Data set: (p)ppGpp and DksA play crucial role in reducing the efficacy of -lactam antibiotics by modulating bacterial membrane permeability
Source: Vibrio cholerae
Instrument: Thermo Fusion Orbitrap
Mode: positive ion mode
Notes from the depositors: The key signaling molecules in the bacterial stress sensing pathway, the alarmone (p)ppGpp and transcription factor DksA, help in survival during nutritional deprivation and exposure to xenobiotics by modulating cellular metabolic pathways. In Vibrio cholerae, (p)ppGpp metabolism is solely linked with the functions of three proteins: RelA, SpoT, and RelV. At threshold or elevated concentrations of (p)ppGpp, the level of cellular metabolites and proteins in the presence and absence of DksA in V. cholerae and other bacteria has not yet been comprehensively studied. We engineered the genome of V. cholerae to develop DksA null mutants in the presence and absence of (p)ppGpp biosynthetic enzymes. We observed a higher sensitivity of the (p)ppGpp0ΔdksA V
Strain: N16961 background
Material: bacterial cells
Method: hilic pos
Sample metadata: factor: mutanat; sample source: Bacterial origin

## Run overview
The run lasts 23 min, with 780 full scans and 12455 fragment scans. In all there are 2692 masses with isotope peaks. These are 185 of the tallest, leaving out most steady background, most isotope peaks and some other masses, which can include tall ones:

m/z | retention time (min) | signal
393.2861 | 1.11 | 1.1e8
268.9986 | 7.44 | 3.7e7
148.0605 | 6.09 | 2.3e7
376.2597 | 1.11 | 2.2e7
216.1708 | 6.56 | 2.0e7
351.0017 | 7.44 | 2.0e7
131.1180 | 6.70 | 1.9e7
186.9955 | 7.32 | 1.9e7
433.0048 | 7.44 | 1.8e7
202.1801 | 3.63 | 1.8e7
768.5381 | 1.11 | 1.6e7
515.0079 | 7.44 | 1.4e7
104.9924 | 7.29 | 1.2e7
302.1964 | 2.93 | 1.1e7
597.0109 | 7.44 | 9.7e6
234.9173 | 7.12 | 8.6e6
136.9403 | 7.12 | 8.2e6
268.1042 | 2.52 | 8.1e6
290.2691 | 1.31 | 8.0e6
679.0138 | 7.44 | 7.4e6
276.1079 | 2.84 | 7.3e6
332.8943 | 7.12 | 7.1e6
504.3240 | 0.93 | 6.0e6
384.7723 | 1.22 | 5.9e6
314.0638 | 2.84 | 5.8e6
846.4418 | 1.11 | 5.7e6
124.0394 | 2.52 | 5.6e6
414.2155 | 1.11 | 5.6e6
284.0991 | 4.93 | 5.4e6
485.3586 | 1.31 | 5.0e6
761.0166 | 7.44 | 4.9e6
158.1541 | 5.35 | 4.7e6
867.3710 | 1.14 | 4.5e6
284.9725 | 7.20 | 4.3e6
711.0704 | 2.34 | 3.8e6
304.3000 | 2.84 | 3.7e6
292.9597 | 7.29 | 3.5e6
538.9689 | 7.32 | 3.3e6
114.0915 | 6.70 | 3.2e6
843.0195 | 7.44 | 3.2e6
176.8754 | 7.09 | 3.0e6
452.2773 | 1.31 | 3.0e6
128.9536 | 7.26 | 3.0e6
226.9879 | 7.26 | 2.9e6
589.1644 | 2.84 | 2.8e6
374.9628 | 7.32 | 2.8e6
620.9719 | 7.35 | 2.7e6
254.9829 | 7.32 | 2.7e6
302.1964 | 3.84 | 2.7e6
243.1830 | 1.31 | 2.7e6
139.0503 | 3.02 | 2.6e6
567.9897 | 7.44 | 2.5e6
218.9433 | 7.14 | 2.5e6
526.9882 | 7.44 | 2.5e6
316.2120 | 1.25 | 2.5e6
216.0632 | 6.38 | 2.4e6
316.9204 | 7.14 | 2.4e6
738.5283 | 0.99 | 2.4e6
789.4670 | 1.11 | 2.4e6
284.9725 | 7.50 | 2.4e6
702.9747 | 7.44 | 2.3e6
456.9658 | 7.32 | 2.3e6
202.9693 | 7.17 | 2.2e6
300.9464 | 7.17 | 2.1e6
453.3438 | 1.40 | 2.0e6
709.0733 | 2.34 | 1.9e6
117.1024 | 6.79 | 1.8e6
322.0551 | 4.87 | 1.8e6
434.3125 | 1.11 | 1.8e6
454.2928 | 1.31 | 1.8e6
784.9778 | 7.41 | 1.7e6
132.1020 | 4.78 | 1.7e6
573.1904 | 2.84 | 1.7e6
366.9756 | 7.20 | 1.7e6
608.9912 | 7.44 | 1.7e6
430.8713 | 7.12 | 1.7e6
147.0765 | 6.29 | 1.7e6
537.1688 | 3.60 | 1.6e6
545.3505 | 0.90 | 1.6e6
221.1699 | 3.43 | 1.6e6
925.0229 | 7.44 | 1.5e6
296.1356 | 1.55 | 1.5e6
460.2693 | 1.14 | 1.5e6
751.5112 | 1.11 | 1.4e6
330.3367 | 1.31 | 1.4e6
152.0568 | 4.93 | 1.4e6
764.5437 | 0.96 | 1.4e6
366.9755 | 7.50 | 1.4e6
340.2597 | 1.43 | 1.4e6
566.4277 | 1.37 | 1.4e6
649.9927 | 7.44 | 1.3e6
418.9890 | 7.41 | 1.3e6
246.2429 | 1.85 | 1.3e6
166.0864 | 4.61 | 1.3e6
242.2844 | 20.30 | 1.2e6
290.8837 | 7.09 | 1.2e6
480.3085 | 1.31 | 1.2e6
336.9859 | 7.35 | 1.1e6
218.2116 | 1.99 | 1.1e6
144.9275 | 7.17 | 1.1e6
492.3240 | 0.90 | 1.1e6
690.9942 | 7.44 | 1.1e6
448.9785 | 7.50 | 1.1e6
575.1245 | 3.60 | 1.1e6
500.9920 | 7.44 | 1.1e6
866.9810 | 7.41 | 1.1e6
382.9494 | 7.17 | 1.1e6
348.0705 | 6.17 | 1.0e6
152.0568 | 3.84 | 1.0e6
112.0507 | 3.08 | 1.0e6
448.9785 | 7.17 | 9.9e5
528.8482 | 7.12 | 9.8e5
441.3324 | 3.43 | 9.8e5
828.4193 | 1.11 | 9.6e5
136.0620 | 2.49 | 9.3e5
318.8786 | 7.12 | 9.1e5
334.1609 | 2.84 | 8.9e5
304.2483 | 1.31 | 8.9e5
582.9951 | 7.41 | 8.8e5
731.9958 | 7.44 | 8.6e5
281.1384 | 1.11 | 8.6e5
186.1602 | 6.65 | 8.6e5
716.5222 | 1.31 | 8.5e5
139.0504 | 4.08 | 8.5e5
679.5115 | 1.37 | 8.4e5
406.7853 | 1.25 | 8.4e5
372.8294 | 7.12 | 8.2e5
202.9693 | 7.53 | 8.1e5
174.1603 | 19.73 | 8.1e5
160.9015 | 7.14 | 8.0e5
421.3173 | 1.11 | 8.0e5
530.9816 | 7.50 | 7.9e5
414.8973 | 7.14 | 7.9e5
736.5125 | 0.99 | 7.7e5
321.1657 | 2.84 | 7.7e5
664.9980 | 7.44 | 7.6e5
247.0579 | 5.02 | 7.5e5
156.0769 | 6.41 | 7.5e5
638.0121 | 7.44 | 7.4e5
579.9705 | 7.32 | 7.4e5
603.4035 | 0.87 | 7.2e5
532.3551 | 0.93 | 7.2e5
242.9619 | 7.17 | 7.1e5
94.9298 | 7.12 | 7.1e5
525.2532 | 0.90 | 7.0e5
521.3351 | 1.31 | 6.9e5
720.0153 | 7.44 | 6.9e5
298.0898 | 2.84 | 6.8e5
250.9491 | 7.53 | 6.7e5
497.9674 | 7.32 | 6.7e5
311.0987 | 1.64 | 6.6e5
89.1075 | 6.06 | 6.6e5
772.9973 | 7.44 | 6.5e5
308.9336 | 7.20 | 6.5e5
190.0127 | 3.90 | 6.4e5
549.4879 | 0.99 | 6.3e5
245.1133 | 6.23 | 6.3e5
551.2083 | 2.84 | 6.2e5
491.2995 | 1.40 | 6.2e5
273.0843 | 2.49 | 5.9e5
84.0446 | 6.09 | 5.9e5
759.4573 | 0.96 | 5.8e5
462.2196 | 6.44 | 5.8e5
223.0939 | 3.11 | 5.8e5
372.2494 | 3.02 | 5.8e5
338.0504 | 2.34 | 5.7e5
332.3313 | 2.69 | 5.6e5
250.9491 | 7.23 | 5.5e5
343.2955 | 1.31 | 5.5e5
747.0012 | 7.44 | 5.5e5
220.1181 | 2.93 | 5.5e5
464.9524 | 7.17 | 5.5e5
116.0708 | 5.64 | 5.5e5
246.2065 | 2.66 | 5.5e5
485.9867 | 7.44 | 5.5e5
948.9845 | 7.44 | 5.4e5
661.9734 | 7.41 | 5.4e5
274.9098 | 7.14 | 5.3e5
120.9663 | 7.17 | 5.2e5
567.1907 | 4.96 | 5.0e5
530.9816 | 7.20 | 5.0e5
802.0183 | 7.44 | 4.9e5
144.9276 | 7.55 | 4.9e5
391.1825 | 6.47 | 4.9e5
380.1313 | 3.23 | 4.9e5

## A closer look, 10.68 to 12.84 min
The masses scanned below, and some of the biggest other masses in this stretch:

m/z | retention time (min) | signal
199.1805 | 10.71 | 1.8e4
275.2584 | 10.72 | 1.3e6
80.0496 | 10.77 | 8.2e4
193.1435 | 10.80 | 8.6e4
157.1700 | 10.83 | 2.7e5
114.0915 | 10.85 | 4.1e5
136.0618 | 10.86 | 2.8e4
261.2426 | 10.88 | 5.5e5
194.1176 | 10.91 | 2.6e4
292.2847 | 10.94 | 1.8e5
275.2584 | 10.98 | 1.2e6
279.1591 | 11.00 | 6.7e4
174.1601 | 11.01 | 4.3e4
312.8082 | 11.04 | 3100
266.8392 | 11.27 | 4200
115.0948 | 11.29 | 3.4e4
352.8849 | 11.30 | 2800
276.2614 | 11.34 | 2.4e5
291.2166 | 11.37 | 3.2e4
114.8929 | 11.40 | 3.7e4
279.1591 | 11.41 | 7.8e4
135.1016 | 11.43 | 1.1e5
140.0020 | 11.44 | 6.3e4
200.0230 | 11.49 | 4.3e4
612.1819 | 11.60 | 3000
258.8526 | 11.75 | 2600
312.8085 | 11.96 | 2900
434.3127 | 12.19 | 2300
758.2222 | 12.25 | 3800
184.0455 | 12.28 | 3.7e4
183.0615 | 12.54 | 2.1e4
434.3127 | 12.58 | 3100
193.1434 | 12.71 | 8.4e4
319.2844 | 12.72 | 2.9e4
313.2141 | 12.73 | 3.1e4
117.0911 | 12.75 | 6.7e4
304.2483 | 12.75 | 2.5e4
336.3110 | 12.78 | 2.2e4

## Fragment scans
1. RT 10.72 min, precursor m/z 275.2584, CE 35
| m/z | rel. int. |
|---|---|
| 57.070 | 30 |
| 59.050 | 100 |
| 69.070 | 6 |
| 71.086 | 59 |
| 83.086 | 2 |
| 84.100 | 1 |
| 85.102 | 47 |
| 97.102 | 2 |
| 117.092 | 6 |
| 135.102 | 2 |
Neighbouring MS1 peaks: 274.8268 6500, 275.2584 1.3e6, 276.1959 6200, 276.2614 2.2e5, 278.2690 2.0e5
Likely formula C16H34O3 ([M+H]+, ion C16H35O3+).
Possible structures for C16H34O3 [M+H]+ (probability):
- 1-(1-decoxypropan-2-yloxy)propan-2-ol, CCCCCCCCCCOCC(C)OCC(C)O (11%)
- CC(C)CCCC(C)CCOCC(C)OCC(C)O (in silico) (8%)
- none of these (81%)
Peak assignments:
- 57.070 C4H9+
- 59.050 C3H7O+
- 69.070 C5H9+
- 71.086 C5H11+
- 85.102 C6H13+
- 117.092 C6H13O2+

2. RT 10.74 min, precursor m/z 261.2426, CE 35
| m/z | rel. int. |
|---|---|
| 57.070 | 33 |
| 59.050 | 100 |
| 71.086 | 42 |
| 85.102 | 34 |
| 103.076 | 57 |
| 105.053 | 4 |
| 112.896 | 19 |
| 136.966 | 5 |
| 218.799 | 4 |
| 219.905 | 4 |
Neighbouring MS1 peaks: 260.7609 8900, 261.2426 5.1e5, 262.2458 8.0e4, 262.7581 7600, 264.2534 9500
Likely formula C15H32O3 ([M+H]+, ion C15H33O3+). Class: Organooxygen compounds.
Possible structures for C15H32O3 [M+H]+ (probability):
- 1-[2-(2-methoxyethoxy)ethoxy]decane, CCCCCCCCCCOCCOCCOC (45%)
- none of these (55%)
Peak assignments:
- 57.070 C4H9+
- 59.050 C3H7O+
- 71.086 C5H11+
- 85.102 C6H13+
- 103.076 C5H11O2+

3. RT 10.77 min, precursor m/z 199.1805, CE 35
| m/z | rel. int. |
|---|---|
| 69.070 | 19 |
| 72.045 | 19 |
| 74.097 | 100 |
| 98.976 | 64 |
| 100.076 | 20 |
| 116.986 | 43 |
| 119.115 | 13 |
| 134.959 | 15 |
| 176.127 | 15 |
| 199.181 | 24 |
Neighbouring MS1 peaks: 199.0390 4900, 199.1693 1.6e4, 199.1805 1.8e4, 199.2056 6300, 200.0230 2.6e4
Likely formula C11H22N2O ([M+H]+, ion C11H23N2O+).
Possible structures for C11H22N2O [M+H]+ (probability):
- 3-cyclohexyl-1,1-diethylurea, CCN(CC)C(=O)NC1CCCCC1 (13%)
- none of these (87%)
Peak assignments:
- 69.070 C5H9+
- 72.045 C3H6NO+
- 74.097 C4H12N+
- 100.076 C5H10NO+ (C6H13N lost)
- 199.181 C11H23N2O+ precursor

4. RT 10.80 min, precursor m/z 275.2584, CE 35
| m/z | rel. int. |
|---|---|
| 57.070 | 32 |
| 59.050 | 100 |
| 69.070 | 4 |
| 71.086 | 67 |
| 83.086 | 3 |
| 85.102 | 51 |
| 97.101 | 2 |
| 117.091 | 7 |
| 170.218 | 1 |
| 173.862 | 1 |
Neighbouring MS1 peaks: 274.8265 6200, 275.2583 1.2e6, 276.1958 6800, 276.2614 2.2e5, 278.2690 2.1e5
Likely formula C16H34O3 ([M+H]+, ion C16H35O3+).
Possible structures for C16H34O3 [M+H]+ (probability):
- 1-(1-decoxypropan-2-yloxy)propan-2-ol, CCCCCCCCCCOCC(C)OCC(C)O (11%)
- CC(C)CCCC(C)CCOCC(C)OCC(C)O (in silico) (8%)
- none of these (81%)
Peak assignments:
- 57.070 C4H9+
- 59.050 C3H7O+
- 69.070 C5H9+
- 71.086 C5H11+
- 85.102 C6H13+
- 117.091 C6H13O2+

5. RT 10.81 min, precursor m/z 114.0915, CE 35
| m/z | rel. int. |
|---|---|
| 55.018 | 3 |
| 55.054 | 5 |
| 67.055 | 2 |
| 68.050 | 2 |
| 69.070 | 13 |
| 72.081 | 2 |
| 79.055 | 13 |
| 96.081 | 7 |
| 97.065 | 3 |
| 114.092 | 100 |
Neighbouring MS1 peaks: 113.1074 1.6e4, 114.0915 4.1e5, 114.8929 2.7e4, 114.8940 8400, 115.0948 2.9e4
Composition C6H12NO+; not identified further. Possibly formed in the source.
Peak assignments:
- 55.018 C3H3O+ (C3H9N lost)
- 55.054 C4H7+ (C2H5NO lost)
- 67.055 C5H7+ (CH5NO lost)
- 68.050 C4H6N+ (C2H6O lost)
- 69.070 C5H9+ (CH3NO lost)
- 72.081 C4H10N+ (C2H2O lost)
- 79.055 C6H7+ (H2O + NH3 lost)
- 96.081 C6H10N+ (H2O lost)
- 97.065 C6H9O+ (NH3 lost)
- 114.092 C6H12NO+ precursor

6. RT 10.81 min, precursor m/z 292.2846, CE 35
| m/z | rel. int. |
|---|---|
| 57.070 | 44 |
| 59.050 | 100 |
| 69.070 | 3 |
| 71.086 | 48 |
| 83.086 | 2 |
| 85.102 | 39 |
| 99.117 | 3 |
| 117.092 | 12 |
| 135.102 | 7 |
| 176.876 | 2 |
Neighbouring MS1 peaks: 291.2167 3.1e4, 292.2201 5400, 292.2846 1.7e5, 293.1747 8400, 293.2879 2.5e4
Likely formula C16H34O3 ([M+NH4]+, ion C16H38NO3+).
Peak assignments:
- 57.070 C4H9+
- 59.050 C3H7O+
- 71.086 C5H11+
- 85.102 C6H13+
- 117.092 C6H13O2+
- 135.102 C6H15O3+

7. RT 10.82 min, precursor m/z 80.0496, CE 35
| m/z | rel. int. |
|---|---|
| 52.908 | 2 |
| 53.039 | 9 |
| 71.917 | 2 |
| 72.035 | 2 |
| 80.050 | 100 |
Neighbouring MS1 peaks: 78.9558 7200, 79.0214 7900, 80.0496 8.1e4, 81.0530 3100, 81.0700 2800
Composition C5H6N+; not identified further.
Peak assignments:
- 53.039 C4H5+ (HCN lost)
- 80.050 C5H6N+ precursor

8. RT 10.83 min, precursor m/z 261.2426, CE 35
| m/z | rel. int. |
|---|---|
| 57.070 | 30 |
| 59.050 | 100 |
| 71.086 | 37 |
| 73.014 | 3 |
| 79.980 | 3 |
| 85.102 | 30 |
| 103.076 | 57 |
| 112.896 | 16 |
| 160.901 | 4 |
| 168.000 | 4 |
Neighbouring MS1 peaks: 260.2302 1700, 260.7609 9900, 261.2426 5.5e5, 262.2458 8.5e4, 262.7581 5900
Likely formula C15H32O3 ([M+H]+, ion C15H33O3+). Class: Organooxygen compounds.
Possible structures for C15H32O3 [M+H]+ (probability):
- 1-[2-(2-methoxyethoxy)ethoxy]decane, CCCCCCCCCCOCCOCCOC (45%)
- none of these (55%)
Peak assignments:
- 57.070 C4H9+
- 59.050 C3H7O+
- 71.086 C5H11+
- 85.102 C6H13+
- 103.076 C5H11O2+

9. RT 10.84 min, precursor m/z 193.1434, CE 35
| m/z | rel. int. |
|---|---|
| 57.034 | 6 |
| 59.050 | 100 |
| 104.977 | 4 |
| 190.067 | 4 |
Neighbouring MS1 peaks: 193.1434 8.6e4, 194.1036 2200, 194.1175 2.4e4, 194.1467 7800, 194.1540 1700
Composition C9H21O4+; not identified further.
Peak assignments:
- 57.034 C3H5O+
- 59.050 C3H7O+

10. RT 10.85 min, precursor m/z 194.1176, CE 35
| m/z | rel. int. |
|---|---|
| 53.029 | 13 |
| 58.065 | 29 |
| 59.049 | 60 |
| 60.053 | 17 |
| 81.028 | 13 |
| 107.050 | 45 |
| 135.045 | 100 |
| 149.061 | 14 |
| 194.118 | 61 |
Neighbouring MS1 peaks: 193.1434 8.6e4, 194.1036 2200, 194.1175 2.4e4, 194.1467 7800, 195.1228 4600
Composition C11H16NO2+; not identified further.
Possible structures for C11H16NO2 [M]+ (probability):
- (4-carboxyphenyl)methyl-trimethylazanium, C[N+](C)(C)Cc1ccc(C(=O)O)cc1 (33%)
- none of these (67%)
Peak assignments:
- 58.065 C3H8N+
- 59.049 C3H7O+
- 107.050 C7H7O+ (C4H9NO lost)
- 135.045 C8H7O2+ (C3H9N lost)
- 149.061 C9H9O2+ (C2H7N lost)
- 194.118 C11H16NO2+ precursor

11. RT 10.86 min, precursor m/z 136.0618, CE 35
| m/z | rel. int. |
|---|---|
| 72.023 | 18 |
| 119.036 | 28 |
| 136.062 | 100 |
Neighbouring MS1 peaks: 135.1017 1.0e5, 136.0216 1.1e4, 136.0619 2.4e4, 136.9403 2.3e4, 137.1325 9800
Composition C5H6N5+; not identified further.
Peak assignments:
- 119.036 C5H3N4+ (NH3 lost)
- 136.062 C5H6N5+ precursor

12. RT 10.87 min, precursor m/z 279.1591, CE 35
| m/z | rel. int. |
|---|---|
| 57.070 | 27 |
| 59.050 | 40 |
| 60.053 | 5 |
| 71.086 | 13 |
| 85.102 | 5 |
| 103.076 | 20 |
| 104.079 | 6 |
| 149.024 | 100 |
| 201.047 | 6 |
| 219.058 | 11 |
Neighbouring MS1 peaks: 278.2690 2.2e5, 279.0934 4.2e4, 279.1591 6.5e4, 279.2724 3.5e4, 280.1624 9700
Composition C16H23O4+; not identified further. Class: Benzene and substituted derivatives.
Possible structures for C16H22O4 [M+H]+ (probability):
- Octyl hydrogen phthalate, CCCCCCCCOC(=O)c1ccccc1C(=O)O (21%)
- Diisobutyl phthalate, CC(C)COC(=O)c1ccccc1C(=O)OCC(C)C (6%)
- Dibutyl phthalate, CCCCOC(=O)c1ccccc1C(=O)OCCCC (5%)
- none of these (68%)
Peak assignments:
- 57.070 C4H9+
- 59.050 C3H7O+
- 71.086 C5H11+
- 85.102 C6H13+
- 103.076 C5H11O2+
- 149.024 C8H5O3+

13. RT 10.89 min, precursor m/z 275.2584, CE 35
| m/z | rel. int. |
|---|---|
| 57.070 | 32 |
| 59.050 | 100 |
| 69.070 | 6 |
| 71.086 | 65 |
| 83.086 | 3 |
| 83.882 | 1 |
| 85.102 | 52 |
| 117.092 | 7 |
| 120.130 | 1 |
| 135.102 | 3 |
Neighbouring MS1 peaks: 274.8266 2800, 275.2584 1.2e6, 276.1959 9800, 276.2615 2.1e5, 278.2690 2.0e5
Likely formula C16H34O3 ([M+H]+, ion C16H35O3+).
Possible structures for C16H34O3 [M+H]+ (probability):
- 1-(1-decoxypropan-2-yloxy)propan-2-ol, CCCCCCCCCCOCC(C)OCC(C)O (11%)
- CC(C)CCCC(C)CCOCC(C)OCC(C)O (in silico) (8%)
- none of these (81%)
Peak assignments:
- 57.070 C4H9+
- 59.050 C3H7O+
- 69.070 C5H9+
- 71.086 C5H11+
- 85.102 C6H13+
- 117.092 C6H13O2+

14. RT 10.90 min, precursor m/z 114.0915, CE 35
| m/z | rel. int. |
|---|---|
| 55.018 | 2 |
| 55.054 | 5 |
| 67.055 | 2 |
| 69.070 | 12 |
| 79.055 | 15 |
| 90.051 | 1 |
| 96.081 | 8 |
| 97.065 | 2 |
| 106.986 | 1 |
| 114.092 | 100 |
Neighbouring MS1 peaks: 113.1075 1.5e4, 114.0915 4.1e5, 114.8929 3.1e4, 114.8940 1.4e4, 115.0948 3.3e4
Composition C6H12NO+; not identified further. Possibly formed in the source.
Peak assignments:
- 55.018 C3H3O+ (C3H9N lost)
- 55.054 C4H7+ (C2H5NO lost)
- 67.055 C5H7+ (CH5NO lost)
- 69.070 C5H9+ (CH3NO lost)
- 79.055 C6H7+ (H2O + NH3 lost)
- 96.081 C6H10N+ (H2O lost)
- 97.065 C6H9O+ (NH3 lost)
- 114.092 C6H12NO+ precursor

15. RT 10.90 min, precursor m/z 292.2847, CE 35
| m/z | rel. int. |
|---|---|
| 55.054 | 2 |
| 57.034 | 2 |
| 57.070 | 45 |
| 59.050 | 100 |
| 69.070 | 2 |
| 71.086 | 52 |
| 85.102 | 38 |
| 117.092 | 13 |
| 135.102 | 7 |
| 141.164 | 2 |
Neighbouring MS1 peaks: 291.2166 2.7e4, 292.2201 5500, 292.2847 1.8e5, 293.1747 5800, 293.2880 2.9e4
Likely formula C16H34O3 ([M+NH4]+, ion C16H38NO3+).
Peak assignments:
- 57.070 C4H9+
- 59.050 C3H7O+
- 71.086 C5H11+
- 85.102 C6H13+
- 117.092 C6H13O2+
- 135.102 C6H15O3+

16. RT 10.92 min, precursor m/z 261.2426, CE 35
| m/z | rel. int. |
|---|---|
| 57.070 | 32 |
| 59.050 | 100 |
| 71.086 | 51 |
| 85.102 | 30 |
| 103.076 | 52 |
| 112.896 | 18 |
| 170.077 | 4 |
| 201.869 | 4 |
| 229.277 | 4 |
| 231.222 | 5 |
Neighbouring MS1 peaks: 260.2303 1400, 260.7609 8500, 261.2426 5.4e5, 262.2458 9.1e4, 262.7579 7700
Likely formula C15H32O3 ([M+H]+, ion C15H33O3+). Class: Organooxygen compounds.
Possible structures for C15H32O3 [M+H]+ (probability):
- 1-[2-(2-methoxyethoxy)ethoxy]decane, CCCCCCCCCCOCCOCCOC (45%)
- none of these (55%)
Peak assignments:
- 57.070 C4H9+
- 59.050 C3H7O+
- 71.086 C5H11+
- 85.102 C6H13+
- 103.076 C5H11O2+

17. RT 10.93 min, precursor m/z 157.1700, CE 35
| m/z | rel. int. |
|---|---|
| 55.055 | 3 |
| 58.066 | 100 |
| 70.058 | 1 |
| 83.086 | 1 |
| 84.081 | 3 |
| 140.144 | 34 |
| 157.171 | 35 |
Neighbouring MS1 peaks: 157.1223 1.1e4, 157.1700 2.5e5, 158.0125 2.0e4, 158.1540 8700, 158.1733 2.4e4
[M+H]+ of 4-Amino-2,2,6,6-tetramethylpyridine (C9H20N2); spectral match. CC1(C)CC(N)CC(C)(C)N1. Class: Organoheterocyclic compounds / Piperidines.
Peak assignments:
- 55.055 C4H7+
- 58.066 C3H8N+ (C6H13N lost)
- 83.086 C6H11+ (C3H10N2 lost)
- 84.081 C5H10N+ tetrahydropyridinium (piperidine type)
- 140.144 C9H18N+ (NH3 lost)
- 157.171 C9H21N2+ precursor

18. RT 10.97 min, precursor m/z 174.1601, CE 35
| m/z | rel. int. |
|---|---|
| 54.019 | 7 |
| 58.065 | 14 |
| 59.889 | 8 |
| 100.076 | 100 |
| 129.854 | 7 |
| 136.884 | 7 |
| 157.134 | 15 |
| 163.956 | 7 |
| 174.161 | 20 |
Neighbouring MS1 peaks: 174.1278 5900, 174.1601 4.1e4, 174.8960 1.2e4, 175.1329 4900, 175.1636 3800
Likely formula C8H19N3O ([M+H]+, ion C8H20N3O+). Class: Carboxylic acids and derivatives.
Possible structures for C8H19N3O [M+H]+ (probability):
- N-[3-(3-aminopropylamino)propyl]acetamide, CC(=O)NCCCNCCCN (62%)
- none of these (38%)
Peak assignments:
- 58.065 C3H8N+
- 100.076 C5H10NO+ (C3H10N2 lost)
- 157.134 C8H17N2O+ (NH3 lost)
- 174.161 C8H20N3O+ precursor

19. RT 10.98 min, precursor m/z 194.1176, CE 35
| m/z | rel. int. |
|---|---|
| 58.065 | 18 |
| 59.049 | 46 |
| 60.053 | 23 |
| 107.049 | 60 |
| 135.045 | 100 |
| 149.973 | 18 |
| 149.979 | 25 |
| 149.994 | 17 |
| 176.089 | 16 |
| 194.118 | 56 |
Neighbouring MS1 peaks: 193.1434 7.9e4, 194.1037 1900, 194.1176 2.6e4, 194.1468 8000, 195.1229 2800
Composition C11H16NO2+; not identified further.
Possible structures for C11H16NO2 [M]+ (probability):
- (4-carboxyphenyl)methyl-trimethylazanium, C[N+](C)(C)Cc1ccc(C(=O)O)cc1 (26%)
- none of these (74%)
Peak assignments:
- 58.065 C3H8N+
- 59.049 C3H7O+
- 107.049 C7H7O+ (C4H9NO lost)
- 135.045 C8H7O2+ (C3H9N lost)
- 194.118 C11H16NO2+ precursor

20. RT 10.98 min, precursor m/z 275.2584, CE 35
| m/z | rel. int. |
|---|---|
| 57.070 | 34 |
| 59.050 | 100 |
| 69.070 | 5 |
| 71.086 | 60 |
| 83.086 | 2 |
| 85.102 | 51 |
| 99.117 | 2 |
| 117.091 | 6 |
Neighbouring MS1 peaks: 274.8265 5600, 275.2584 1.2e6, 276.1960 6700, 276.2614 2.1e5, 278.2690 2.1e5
Likely formula C16H34O3 ([M+H]+, ion C16H35O3+).
Possible structures for C16H34O3 [M+H]+ (probability):
- 1-(1-decoxypropan-2-yloxy)propan-2-ol, CCCCCCCCCCOCC(C)OCC(C)O (11%)
- CC(C)CCCC(C)CCOCC(C)OCC(C)O (in silico) (8%)
- none of these (81%)
Peak assignments:
- 57.070 C4H9+
- 59.050 C3H7O+
- 69.070 C5H9+
- 71.086 C5H11+
- 85.102 C6H13+
- 117.091 C6H13O2+

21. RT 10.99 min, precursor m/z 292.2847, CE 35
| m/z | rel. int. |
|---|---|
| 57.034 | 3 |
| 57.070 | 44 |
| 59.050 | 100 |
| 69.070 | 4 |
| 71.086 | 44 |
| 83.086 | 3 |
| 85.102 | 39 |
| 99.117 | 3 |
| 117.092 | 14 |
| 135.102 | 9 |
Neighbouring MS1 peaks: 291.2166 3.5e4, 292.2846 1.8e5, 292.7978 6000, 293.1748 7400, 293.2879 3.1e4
Likely formula C16H34O3 ([M+NH4]+, ion C16H38NO3+).
Peak assignments:
- 57.070 C4H9+
- 59.050 C3H7O+
- 69.070 C5H9+
- 71.086 C5H11+
- 85.102 C6H13+
- 117.092 C6H13O2+
- 135.102 C6H15O3+

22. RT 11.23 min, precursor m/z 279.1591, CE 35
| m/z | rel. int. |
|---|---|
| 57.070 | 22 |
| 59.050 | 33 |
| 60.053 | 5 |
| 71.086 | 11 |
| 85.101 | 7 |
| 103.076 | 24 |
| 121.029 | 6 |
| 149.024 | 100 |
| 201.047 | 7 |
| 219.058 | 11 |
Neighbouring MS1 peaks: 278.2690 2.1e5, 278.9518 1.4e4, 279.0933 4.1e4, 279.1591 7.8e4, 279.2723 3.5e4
Composition C16H23O4+; not identified further. Class: Benzene and substituted derivatives.
Peak assignments:
- 57.070 C4H9+
- 59.050 C3H7O+
- 71.086 C5H11+
- 85.101 C6H13+
- 103.076 C5H11O2+
- 121.029 C7H5O2+
- 149.024 C8H5O3+

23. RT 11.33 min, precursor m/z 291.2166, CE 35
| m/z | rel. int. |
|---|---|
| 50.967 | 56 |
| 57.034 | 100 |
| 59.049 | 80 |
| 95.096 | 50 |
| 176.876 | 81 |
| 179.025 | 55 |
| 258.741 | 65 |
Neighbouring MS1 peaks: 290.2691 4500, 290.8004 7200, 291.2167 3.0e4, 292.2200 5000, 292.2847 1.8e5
Best ion formula, uncertain: C15H31O5+. Some main peaks are unassigned, so the spectrum may be mixed.

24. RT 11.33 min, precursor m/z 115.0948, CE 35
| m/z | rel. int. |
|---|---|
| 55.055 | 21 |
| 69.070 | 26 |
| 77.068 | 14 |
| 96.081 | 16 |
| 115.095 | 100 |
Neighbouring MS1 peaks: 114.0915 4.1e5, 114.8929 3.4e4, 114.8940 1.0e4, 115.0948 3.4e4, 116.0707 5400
Tentatively Caprolactam, OC1=NCCCCC1 (C6H11NO, [M+H]+). What was isolated is the M+1 isotope of that ion. The spectrum may be mixed.

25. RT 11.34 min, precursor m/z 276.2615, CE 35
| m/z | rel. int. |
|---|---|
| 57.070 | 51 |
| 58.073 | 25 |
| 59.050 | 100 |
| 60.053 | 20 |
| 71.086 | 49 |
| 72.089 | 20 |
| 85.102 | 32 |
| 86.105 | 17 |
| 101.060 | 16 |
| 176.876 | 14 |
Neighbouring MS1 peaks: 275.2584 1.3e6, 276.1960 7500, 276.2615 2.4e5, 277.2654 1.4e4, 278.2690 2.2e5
Likely formula C16H34O3 ([M+H]+, ion C16H35O3+). What was isolated is the M+1 isotope of that ion.

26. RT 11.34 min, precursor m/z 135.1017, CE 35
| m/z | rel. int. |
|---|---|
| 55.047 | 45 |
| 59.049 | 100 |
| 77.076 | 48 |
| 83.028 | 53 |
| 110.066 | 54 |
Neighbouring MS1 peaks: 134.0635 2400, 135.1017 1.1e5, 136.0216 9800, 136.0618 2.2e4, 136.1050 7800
Likely formula C6H14O3 ([M+H]+, ion C6H15O3+). Some main peaks are unassigned, so the spectrum may be mixed.

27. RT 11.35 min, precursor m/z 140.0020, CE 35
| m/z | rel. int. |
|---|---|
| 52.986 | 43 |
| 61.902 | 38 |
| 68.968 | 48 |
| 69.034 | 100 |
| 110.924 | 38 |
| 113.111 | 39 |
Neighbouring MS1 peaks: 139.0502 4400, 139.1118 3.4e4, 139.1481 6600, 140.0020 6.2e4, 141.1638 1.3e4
Reads as inorganic or metal-containing ion.

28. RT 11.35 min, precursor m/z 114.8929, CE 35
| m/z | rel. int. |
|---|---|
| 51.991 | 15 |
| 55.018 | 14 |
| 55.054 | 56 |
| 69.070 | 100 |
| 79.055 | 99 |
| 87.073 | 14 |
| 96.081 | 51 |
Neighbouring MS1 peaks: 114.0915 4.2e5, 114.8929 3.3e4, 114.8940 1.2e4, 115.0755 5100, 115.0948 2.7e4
Unassigned. The spectrum may be mixed.

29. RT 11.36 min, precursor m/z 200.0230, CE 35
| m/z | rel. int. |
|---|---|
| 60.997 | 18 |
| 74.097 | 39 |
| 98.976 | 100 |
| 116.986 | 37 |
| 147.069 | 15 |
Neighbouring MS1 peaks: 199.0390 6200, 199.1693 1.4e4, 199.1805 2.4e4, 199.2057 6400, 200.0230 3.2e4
Reads as inorganic or metal-containing ion. This scan alone may not settle the call.

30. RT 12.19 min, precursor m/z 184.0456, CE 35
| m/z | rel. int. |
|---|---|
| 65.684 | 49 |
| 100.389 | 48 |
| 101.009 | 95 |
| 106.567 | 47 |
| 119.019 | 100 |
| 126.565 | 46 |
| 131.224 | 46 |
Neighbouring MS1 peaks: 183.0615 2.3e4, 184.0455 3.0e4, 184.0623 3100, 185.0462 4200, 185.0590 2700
Likely magnesium adduct ion: MgC6H10NO4+.

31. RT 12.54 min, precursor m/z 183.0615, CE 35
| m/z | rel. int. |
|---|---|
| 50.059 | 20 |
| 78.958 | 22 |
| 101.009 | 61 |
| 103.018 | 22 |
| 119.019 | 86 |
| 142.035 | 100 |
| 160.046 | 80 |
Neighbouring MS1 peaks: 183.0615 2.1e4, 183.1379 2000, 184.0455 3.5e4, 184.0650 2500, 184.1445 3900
Likely magnesium adduct ion: MgC6H11N2O3+.

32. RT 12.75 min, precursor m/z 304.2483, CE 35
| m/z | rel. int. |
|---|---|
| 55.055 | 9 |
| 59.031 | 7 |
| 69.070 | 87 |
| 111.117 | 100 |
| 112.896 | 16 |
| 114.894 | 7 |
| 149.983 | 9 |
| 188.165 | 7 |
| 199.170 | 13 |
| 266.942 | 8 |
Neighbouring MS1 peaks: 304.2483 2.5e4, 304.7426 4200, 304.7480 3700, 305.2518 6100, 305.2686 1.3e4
Likely 2,2,4-Trimethyl-1,3-pentadienol diisobutyrate, CC(C)C(=O)OCC(C)(C)C(OC(=O)C(C)C)C(C)C (C16H30O4, [M+NH4]+). Class: Carboxylic acids and derivatives.
Possible structures for C16H30O4 [M+NH4]+ (probability):
- 2,2,4-Trimethyl-1,3-pentadienol diisobutyrate, CC(C)C(=O)OCC(C)(C)C(OC(=O)C(C)C)C(C)C (90%)
- none of these (10%)
Peak assignments:
- 55.055 C4H7+
- 69.070 C5H9+
- 111.117 C8H15+
- 188.165 C10H22NO2+
- 199.170 C12H23O2+

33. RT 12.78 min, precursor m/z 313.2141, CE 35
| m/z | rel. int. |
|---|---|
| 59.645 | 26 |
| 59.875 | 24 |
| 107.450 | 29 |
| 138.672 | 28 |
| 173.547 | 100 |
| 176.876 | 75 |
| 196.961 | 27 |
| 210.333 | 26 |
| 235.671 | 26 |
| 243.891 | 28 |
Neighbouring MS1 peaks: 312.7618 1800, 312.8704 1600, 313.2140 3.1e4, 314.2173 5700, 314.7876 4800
Composition C16H34KO3+; not identified further. Another ion of the same compound would help confirm this. Some main peaks are unassigned, so the spectrum may be mixed.

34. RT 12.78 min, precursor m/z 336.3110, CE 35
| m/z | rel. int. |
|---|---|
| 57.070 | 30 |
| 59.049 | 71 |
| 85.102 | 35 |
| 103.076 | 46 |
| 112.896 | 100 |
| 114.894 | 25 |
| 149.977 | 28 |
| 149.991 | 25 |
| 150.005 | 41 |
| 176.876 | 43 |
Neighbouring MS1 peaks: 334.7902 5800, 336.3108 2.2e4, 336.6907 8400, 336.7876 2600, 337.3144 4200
Likely formula C18H38O4 ([M+NH4]+, ion C18H42NO4+). Some main peaks are unassigned, so the spectrum may be mixed.

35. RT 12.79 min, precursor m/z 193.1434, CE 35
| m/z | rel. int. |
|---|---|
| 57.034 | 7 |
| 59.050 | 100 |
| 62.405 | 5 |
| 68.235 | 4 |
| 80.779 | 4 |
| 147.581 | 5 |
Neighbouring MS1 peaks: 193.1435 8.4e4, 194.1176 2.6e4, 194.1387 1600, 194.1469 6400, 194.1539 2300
Likely formula C9H20O4 ([M+H]+, ion C9H21O4+). Class: Organooxygen compounds.
Possible structures for C9H20O4 [M+H]+ (probability):
- 2-[2-(2-hydroxypropoxy)propoxy]propan-1-ol, CC(O)COC(C)COC(C)CO (19%)
- 1-[2-(2-hydroxypropoxy)propoxy]propan-2-ol, CC(O)COCC(C)OCC(C)O (10%)
- 3-[3-(3-hydroxypropoxy)propoxy]propan-1-ol, OCCCOCCCOCCCO (7%)
- none of these (64%)
Peak assignments:
- 57.034 C3H5O+
- 59.050 C3H7O+

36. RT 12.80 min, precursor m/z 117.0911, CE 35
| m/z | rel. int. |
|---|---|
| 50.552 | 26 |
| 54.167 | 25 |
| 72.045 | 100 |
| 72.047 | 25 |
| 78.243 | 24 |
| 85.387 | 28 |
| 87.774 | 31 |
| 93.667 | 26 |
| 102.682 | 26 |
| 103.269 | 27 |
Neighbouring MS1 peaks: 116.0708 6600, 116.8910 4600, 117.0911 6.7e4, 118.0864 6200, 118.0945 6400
Likely formula C6H12O2 ([M+H]+, ion C6H13O2+). Some main peaks are unassigned, so the spectrum may be mixed.

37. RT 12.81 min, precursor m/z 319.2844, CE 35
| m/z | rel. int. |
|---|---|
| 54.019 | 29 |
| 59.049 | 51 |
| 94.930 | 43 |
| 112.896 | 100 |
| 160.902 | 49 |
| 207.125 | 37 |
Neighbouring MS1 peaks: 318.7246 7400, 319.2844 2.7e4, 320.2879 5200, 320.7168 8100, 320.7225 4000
Best ion formula, uncertain: C18H39O4+. Another ion of the same compound would help confirm this. Some main peaks are unassigned, so the spectrum may be mixed.

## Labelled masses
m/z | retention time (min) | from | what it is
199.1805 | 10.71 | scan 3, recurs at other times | probably C11H22N2O [M+H]+ (perhaps background, or a peak's tail)
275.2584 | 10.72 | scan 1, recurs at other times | probably C16H34O3 [M+H]+ (perhaps background, or a peak's tail)
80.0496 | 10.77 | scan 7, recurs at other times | C5H6N+ (perhaps background, or a peak's tail)
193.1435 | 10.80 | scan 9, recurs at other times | C9H21O4+ (perhaps background, or a peak's tail)
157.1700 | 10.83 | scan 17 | putatively 4-Amino-2,2,6,6-tetramethylpyridine, C9H20N2 [M+H]+, usually a lab contaminant
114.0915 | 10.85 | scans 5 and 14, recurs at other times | C6H12NO+ (perhaps background, or a peak's tail)
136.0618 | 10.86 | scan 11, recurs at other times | C5H6N5+ (perhaps background, or a peak's tail)
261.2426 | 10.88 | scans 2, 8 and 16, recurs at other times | probably C15H32O3 [M+H]+ (perhaps background, or a peak's tail)
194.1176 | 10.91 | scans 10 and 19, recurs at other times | C11H16NO2+ (perhaps background, or a peak's tail)
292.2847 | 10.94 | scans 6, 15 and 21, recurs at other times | probably C16H34O3 [M+NH4]+ (perhaps background, or a peak's tail)
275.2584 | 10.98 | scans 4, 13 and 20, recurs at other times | probably C16H34O3 [M+H]+ (perhaps background, or a peak's tail)
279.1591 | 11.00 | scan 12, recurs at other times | C16H23O4+ (perhaps background, or a peak's tail)
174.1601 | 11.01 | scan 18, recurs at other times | probably C8H19N3O [M+H]+ (perhaps background, or a peak's tail)
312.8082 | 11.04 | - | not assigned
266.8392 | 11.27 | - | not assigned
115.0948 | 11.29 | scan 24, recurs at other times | perhaps an isotope peak of C6H12NO+ (perhaps background, or a peak's tail)
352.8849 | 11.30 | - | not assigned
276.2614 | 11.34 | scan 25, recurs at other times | perhaps an isotope peak of C16H35O3+ (perhaps background, or a peak's tail)
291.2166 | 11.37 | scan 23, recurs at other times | tentatively C15H31O5+ (the spectrum may be mixed) (perhaps background, or a peak's tail)
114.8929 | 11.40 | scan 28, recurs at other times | not assigned (perhaps background, or a peak's tail)
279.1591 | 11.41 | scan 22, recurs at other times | C16H23O4+ (perhaps background, or a peak's tail)
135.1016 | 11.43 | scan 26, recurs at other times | probably C6H14O3 [M+H]+ (the spectrum may be mixed) (perhaps background, or a peak's tail)
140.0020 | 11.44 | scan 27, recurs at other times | probably an inorganic or metal-containing ion (perhaps background, or a peak's tail)
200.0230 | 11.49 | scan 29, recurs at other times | probably an inorganic or metal-containing ion (perhaps background, or a peak's tail)
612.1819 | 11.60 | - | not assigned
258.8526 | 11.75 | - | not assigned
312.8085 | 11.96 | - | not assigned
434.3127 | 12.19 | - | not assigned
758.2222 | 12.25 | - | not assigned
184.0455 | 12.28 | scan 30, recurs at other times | probably a magnesium adduct ion (perhaps background, or a peak's tail)
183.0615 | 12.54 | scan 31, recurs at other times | probably a magnesium adduct ion (perhaps background, or a peak's tail)
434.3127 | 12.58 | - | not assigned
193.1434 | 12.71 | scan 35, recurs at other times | probably C9H20O4 [M+H]+ (perhaps background, or a peak's tail)
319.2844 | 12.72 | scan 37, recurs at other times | tentatively C18H39O4+ (the spectrum may be mixed) (perhaps background, or a peak's tail)
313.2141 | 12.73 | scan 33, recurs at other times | probably C16H34KO3+ (the spectrum may be mixed) (perhaps background, or a peak's tail)
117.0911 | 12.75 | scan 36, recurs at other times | probably C6H12O2 [M+H]+ (the spectrum may be mixed) (perhaps background, or a peak's tail)
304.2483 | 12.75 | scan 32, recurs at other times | likely 2,2,4-Trimethyl-1,3-pentadienol diisobutyrate, C16H30O4 [M+NH4]+, usually a lab contaminant (perhaps background, or a peak's tail)
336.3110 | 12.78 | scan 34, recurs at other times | probably C18H38O4 [M+NH4]+ (the spectrum may be mixed) (perhaps background, or a peak's tail)